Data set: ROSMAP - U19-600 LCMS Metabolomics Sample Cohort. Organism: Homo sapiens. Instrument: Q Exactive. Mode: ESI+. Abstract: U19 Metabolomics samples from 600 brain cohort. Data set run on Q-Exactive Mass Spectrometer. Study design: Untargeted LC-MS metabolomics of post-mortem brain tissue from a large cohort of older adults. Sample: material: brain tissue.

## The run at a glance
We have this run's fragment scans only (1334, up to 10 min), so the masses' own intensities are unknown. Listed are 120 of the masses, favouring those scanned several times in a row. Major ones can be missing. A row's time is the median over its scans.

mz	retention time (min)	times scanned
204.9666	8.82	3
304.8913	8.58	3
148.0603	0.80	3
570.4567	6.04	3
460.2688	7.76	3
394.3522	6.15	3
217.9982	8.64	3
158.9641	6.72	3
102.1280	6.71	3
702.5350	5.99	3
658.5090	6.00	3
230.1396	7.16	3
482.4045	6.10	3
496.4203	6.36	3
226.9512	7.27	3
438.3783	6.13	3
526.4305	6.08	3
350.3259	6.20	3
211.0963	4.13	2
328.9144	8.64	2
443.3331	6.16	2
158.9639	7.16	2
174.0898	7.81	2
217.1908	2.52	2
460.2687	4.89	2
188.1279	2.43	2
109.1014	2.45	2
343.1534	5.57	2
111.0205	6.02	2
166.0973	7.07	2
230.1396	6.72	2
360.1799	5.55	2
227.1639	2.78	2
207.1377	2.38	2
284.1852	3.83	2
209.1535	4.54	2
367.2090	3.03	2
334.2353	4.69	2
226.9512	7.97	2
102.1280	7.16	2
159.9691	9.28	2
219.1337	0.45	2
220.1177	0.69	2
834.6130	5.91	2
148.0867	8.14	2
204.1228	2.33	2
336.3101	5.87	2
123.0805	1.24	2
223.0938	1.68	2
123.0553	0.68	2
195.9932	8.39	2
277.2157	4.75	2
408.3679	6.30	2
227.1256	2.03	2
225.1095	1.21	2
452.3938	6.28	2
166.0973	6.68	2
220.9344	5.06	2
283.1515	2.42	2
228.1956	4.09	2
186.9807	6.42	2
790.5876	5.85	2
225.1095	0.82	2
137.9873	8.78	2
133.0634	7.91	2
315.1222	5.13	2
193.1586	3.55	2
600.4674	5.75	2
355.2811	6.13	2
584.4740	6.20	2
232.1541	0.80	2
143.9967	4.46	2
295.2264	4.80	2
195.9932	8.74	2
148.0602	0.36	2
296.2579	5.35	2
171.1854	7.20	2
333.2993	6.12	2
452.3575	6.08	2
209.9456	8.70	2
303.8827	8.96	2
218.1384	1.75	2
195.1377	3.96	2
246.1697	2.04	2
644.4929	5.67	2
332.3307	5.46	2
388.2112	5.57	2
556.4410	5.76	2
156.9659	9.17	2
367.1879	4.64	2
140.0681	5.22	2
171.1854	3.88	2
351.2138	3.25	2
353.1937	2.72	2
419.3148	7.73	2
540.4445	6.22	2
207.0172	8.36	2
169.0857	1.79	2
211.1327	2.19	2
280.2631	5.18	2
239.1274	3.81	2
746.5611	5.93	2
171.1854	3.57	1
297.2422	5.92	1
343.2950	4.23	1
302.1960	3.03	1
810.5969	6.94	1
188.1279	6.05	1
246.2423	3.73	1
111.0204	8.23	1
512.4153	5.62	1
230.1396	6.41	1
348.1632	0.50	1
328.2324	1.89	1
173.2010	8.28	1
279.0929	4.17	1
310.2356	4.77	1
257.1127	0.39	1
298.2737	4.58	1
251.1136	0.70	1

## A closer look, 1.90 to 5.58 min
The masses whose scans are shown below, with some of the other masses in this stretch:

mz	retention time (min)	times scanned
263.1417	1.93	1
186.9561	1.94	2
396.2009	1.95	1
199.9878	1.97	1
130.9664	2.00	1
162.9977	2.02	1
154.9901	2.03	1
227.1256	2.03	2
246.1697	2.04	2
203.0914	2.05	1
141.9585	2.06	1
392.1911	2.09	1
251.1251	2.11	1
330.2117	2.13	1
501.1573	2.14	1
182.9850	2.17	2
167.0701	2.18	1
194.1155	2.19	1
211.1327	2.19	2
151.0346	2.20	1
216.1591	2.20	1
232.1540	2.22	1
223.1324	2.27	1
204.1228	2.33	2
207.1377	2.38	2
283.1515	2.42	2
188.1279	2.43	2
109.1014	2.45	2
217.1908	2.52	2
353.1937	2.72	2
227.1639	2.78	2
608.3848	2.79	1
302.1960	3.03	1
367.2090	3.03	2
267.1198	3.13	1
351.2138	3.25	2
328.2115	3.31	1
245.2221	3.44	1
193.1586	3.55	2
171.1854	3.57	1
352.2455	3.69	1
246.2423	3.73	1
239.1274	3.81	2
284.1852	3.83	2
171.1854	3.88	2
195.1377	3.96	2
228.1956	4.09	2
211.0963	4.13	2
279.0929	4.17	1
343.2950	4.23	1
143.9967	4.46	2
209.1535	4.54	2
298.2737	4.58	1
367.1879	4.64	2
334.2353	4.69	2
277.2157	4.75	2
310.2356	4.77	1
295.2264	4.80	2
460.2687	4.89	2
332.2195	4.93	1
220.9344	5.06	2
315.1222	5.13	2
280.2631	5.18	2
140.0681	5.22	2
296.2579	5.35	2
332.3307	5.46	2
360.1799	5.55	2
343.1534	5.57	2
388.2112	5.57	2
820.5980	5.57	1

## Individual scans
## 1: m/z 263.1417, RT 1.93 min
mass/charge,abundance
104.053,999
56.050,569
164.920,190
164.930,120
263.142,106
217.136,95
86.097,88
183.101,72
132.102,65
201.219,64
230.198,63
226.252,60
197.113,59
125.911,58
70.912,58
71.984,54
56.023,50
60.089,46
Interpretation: C11H23N2O3S+; most likely C11H22N2O3S as [M+H]+. No structure assigned. Estimated probability 0.94. Class: Carboxylic acids and derivatives.
Structure candidates for C11H22N2O3S [M+H]+, most likely first:
- Met-Leu, CSCCC(N)C(=O)NC(CC(C)C)C(=O)O: 0.09
- methionylisoleucine, CCC(C)C(NC(=O)C(N)CCSC)C(=O)O: 0.08
- something else: 0.83
Peak formulas, by exact mass:
- m/z 263.142 C11H23N2O3S+ precursor
- m/z 217.136 C10H21N2OS+ loss of CH2O2
- m/z 183.101 C10H15O3+
- m/z 132.102 C6H14NO2+ loss of C5H9NOS
- m/z 104.053 C4H10NS+ loss of C7H13NO3
- m/z 86.097 C5H12N+ loss of C6H11NO3S
- m/z 56.050 C3H6N+

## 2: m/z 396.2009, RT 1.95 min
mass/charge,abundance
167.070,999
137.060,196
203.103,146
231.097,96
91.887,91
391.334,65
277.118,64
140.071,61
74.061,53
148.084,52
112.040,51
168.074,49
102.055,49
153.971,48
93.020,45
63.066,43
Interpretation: C20H30NO7+; most likely C20H26O7 as [M+NH4]+. No structure assigned. Estimated probability 0.70.
Peak formulas, by exact mass:
- m/z 167.070 C9H11O3+
- m/z 137.060 C8H9O2+

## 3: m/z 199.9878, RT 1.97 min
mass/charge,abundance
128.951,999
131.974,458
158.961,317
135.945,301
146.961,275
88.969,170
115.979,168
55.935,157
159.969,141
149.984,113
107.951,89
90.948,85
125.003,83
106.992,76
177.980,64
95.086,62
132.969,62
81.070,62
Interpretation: Reads as inorganic or metal-containing ion. Estimated probability 0.80.

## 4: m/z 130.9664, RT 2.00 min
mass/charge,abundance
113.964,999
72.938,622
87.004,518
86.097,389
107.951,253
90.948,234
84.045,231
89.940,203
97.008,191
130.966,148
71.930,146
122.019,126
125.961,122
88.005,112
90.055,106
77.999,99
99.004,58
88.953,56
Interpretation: Likely iron adduct ion: FeC2H5NO2+. Estimated probability 0.97.

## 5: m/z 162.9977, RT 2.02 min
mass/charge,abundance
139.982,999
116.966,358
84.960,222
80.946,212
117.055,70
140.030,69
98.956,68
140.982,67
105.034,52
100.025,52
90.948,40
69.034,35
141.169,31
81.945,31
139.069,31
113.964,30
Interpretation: Reads as inorganic or metal-containing ion. Estimated probability 0.80.

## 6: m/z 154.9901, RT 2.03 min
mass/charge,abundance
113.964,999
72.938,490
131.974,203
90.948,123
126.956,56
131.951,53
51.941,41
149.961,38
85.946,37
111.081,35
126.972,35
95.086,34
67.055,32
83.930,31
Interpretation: Reads as inorganic or metal-containing ion. Estimated probability 0.80.

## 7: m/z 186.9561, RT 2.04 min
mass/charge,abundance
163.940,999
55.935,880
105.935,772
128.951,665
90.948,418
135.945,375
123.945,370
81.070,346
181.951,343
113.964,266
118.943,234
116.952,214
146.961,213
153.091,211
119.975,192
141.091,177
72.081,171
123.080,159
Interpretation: Reads as inorganic or metal-containing ion. Estimated probability 0.80.

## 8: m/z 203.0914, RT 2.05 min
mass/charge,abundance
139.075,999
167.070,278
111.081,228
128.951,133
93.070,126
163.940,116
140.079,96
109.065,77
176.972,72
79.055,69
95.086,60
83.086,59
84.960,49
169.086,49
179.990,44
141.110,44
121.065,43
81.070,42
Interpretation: C9H15O5+; most likely C9H14O5 as [M+H]+. No structure assigned. Estimated probability 0.89.
Peak formulas, by exact mass:
- m/z 167.070 C9H11O3+ loss of 2 H2O
- m/z 139.075 C8H11O2+ loss of CH2O2 + H2O
- m/z 121.065 C8H9O+
- m/z 111.081 C7H11O+ loss of C2H4O4
- m/z 109.065 C7H9O+ loss of C2H6O4
- m/z 95.086 C7H11+ loss of C2H4O5
- m/z 93.070 C7H9+ loss of C2H6O5
- m/z 83.086 C6H11+ loss of C3H4O5
- m/z 81.070 C6H9+ loss of C3H6O5
- m/z 79.055 C6H7+ loss of C3H8O5

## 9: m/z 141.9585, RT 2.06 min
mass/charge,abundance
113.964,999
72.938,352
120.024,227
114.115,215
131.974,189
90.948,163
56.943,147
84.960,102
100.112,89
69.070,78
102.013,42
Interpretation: Reads as inorganic or metal-containing ion. Estimated probability 0.80.

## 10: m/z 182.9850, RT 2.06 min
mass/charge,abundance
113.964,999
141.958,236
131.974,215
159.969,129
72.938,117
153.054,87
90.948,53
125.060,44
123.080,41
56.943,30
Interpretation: Reads as inorganic or metal-containing ion. Estimated probability 0.80.

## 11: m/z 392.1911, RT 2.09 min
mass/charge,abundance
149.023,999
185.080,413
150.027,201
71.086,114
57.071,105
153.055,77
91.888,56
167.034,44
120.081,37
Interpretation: Tentative composition C17H30NO9+. Estimated probability 0.60.
Peak formulas, by exact mass:
- m/z 185.080 C9H13O4+
- m/z 167.034 C8H7O4+
- m/z 153.055 C8H9O3+
- m/z 149.023 C8H5O3+
- m/z 71.086 C5H11+
- m/z 57.071 C4H9+

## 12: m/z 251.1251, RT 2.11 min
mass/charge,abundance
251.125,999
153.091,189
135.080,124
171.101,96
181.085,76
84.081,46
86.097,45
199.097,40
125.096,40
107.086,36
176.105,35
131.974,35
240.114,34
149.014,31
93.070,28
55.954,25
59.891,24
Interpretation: Fragments with one fitting formula: 171.101 C9H15O3+, 153.091 C9H13O2+, 125.096 C8H13O+, 107.086 C8H11+, 84.081 C5H10N+. Often a marker: 84.081 (lysine or pipecolate immonium); isomers are possible. No confident formula. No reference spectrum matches.

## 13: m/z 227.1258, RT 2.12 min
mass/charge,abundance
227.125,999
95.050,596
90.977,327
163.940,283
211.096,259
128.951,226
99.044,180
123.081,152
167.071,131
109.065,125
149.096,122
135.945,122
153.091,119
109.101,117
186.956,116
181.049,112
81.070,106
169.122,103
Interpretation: Fragments with one fitting formula: 169.122 C10H17O2+, 167.071 C9H11O3+, 153.091 C9H13O2+, 149.096 C10H13O+. No confident formula. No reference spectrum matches.

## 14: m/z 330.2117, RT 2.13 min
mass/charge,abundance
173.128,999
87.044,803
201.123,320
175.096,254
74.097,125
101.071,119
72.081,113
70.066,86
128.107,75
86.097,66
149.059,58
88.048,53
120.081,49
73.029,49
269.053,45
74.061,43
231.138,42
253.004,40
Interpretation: Fragments with one fitting formula: 173.128 C8H17N2O2+, 128.107 C7H14NO+, 101.071 C4H9N2O+, 87.044 C4H7O2+. No confident formula. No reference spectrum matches.

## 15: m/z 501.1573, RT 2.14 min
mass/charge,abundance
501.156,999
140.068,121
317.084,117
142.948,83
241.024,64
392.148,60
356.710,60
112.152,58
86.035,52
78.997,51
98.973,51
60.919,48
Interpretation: Tentative composition C20H30NaO13+. A better scan would help confirm this.

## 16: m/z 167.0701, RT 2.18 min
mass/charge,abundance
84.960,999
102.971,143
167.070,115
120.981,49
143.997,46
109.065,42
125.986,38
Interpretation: Composition C9H11O3+; not identified further. This ion alone may not settle the call. Some main peaks are unassigned, so the spectrum may be mixed.

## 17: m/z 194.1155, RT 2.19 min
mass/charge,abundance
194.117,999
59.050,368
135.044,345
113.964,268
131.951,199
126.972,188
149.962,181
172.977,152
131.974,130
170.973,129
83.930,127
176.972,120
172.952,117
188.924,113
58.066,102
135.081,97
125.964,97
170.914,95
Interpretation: Reads as inorganic or metal-containing ion. A better scan would help confirm this. Estimated probability 0.78.

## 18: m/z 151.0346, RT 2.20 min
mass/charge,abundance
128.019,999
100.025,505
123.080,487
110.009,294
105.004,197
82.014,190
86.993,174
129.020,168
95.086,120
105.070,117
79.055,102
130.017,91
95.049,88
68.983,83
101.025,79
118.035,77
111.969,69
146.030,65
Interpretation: Likely magnesium adduct ion: MgC5H7N2O2+. Estimated probability 0.79.

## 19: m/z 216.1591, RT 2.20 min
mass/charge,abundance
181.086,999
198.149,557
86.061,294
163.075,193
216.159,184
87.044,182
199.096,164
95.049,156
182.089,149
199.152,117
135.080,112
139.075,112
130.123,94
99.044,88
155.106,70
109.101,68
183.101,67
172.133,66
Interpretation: C11H22NO3+; most likely C11H21NO3 as [M+H]+. No structure assigned. Some main peaks are unassigned, so the spectrum may be mixed.

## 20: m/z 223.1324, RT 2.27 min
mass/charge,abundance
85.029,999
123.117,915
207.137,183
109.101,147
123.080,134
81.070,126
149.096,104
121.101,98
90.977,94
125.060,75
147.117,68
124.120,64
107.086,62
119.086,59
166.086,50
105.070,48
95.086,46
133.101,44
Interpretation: Composition C13H19O3+; not identified further. Estimated probability 0.99.
Peak formulas, by exact mass:
- m/z 149.096 C10H13O+ loss of C3H6O2
- m/z 147.117 C11H15+ loss of C2H4O3
- m/z 133.101 C10H13+ loss of C3H6O3
- m/z 125.060 C7H9O2+ loss of C6H10O
- m/z 123.117 C9H15+ loss of C4H4O3
- m/z 123.080 C8H11O+ loss of C5H8O2
- m/z 121.101 C9H13+ loss of C4H6O3
- m/z 119.086 C9H11+ loss of C4H8O3
- m/z 109.101 C8H13+ loss of C5H6O3
- m/z 107.086 C8H11+ loss of C5H8O3
- m/z 105.070 C8H9+ loss of C5H10O3
- m/z 95.086 C7H11+ loss of C6H8O3
- m/z 85.029 C4H5O2+ loss of C9H14O
- m/z 81.070 C6H9+ loss of C7H10O3

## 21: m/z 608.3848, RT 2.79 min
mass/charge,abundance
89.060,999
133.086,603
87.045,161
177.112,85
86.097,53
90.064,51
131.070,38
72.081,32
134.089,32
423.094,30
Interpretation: Composition C26H58NO14+; not identified further. Estimated probability 0.99. Class: Organooxygen compounds.
Peak formulas, by exact mass:
- m/z 177.112 C8H17O4+
- m/z 133.086 C6H13O3+
- m/z 89.060 C4H9O2+
- m/z 87.045 C4H7O2+

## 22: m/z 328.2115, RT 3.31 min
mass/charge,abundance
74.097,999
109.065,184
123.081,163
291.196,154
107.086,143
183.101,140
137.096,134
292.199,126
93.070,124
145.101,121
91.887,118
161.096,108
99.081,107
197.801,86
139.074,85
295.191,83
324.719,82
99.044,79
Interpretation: Composition C17H30NO5+; not identified further. Estimated probability 0.92.
Peak formulas, by exact mass:
- m/z 183.101 C10H15O3+ loss of C7H15NO2
- m/z 161.096 C11H13O+
- m/z 145.101 C11H13+
- m/z 139.074 C8H11O2+ loss of C9H19NO3
- m/z 137.096 C9H13O+ loss of C8H17NO4
- m/z 123.081 C8H11O+
- m/z 109.065 C7H9O+
- m/z 107.086 C8H11+
- m/z 99.081 C6H11O+
- m/z 99.044 C5H7O2+
- m/z 93.070 C7H9+
- m/z 74.097 C4H12N+

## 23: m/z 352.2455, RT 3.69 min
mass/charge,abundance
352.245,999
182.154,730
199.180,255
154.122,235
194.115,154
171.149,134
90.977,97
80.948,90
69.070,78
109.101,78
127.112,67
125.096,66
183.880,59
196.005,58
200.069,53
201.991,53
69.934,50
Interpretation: Composition C18H35NNaO4+; not identified further. This ion alone may not settle the call. Estimated probability 0.90.
Peak formulas, by exact mass:
- m/z 352.245 C18H35NNaO4+ precursor
- m/z 194.115 C9H17NNaO2+ loss of C9H18O2
- m/z 182.154 C11H20NO+ loss of C7H15NaO3
- m/z 154.122 C9H16NO+ loss of C9H19NaO3
- m/z 127.112 C8H15O+
- m/z 125.096 C8H13O+
- m/z 109.101 C8H13+
- m/z 69.070 C5H9+

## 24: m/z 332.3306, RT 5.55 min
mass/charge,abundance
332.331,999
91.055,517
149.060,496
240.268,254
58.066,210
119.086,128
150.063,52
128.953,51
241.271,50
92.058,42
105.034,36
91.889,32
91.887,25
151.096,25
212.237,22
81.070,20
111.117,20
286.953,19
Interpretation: Composition C23H42N+; not identified further. Estimated probability 1.00. Class: Benzene and substituted derivatives.
Peak formulas, by exact mass:
- m/z 332.331 C23H42N+ precursor
- m/z 240.268 C16H34N+ loss of C7H8
- m/z 212.237 C14H30N+ loss of C9H12
- m/z 119.086 C9H11+
- m/z 91.055 C7H7+
- m/z 58.066 C3H8N+

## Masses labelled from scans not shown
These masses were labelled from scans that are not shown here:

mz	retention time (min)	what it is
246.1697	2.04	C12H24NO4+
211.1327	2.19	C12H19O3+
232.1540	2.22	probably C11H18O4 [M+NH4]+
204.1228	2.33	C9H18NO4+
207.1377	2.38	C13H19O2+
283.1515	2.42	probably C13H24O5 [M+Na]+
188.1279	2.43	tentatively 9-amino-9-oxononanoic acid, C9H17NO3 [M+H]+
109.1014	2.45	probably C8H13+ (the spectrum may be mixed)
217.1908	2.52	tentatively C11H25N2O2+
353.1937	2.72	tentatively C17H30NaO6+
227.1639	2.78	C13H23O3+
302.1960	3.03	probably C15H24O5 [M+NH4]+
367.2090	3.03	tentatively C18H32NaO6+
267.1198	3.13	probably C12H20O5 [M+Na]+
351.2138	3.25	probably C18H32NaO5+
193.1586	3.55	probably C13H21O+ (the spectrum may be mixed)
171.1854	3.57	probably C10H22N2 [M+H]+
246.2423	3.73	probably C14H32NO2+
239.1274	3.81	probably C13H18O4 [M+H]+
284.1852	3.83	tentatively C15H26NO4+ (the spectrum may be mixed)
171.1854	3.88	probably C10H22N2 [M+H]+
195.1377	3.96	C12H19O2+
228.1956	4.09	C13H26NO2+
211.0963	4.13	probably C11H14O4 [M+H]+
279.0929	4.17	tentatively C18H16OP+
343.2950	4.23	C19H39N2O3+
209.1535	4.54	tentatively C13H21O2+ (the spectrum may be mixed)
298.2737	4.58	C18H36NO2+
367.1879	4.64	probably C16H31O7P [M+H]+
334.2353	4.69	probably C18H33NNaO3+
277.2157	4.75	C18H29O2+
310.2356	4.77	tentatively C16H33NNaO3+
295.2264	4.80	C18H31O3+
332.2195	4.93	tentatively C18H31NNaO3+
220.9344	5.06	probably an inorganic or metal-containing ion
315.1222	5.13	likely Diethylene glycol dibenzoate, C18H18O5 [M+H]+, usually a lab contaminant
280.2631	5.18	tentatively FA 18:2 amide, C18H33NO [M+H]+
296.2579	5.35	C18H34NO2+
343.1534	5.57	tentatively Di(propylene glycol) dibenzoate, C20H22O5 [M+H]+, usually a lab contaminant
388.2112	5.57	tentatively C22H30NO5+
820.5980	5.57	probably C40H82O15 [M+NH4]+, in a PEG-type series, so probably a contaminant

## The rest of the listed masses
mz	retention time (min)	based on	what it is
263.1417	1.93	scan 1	probably C11H22N2O3S [M+H]+
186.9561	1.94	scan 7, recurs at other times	probably an inorganic or metal-containing ion (perhaps background, or a peak's tail)
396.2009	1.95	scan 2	probably C20H26O7 [M+NH4]+
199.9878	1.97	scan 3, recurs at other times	probably an inorganic or metal-containing ion (perhaps background, or a peak's tail)
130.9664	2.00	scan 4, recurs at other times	probably an iron adduct ion (perhaps background, or a peak's tail)
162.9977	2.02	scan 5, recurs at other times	probably an inorganic or metal-containing ion (perhaps background, or a peak's tail)
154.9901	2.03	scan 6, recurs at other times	probably an inorganic or metal-containing ion (perhaps background, or a peak's tail)
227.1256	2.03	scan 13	unknown
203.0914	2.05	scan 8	probably C9H14O5 [M+H]+
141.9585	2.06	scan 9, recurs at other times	probably an inorganic or metal-containing ion (perhaps background, or a peak's tail)
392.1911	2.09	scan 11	tentatively C17H30NO9+
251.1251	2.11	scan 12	unknown
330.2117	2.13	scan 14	unknown
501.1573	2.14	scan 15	tentatively C20H30NaO13+
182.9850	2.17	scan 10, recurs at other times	probably an inorganic or metal-containing ion (perhaps background, or a peak's tail)
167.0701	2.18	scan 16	probably C9H11O3+ (the spectrum may be mixed)
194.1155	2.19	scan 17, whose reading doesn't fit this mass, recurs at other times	unknown (perhaps background, or a peak's tail)
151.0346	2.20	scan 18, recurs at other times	probably a magnesium adduct ion (perhaps background, or a peak's tail)
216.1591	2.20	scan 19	probably C11H21NO3 [M+H]+ (the spectrum may be mixed)
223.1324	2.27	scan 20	C13H19O3+
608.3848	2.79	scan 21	C26H58NO14+
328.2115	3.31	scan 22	C17H30NO5+
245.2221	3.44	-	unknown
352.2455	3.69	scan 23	probably C18H35NNaO4+
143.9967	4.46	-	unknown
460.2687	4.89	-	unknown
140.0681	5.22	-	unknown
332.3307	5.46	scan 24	C23H42N+
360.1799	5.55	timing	probably [M+NH4]+ of the molecule that gives 343.1534 (tentatively Di(propylene glycol) dibenzoate), usually a lab contaminant

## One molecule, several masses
- At 5.57 min, 2 masses probably come from one molecule, tentatively Di(propylene glycol) dibenzoate (C20H22O5), usually a lab contaminant: 343.1534 [M+H]+ and 360.1799 [M+NH4]+.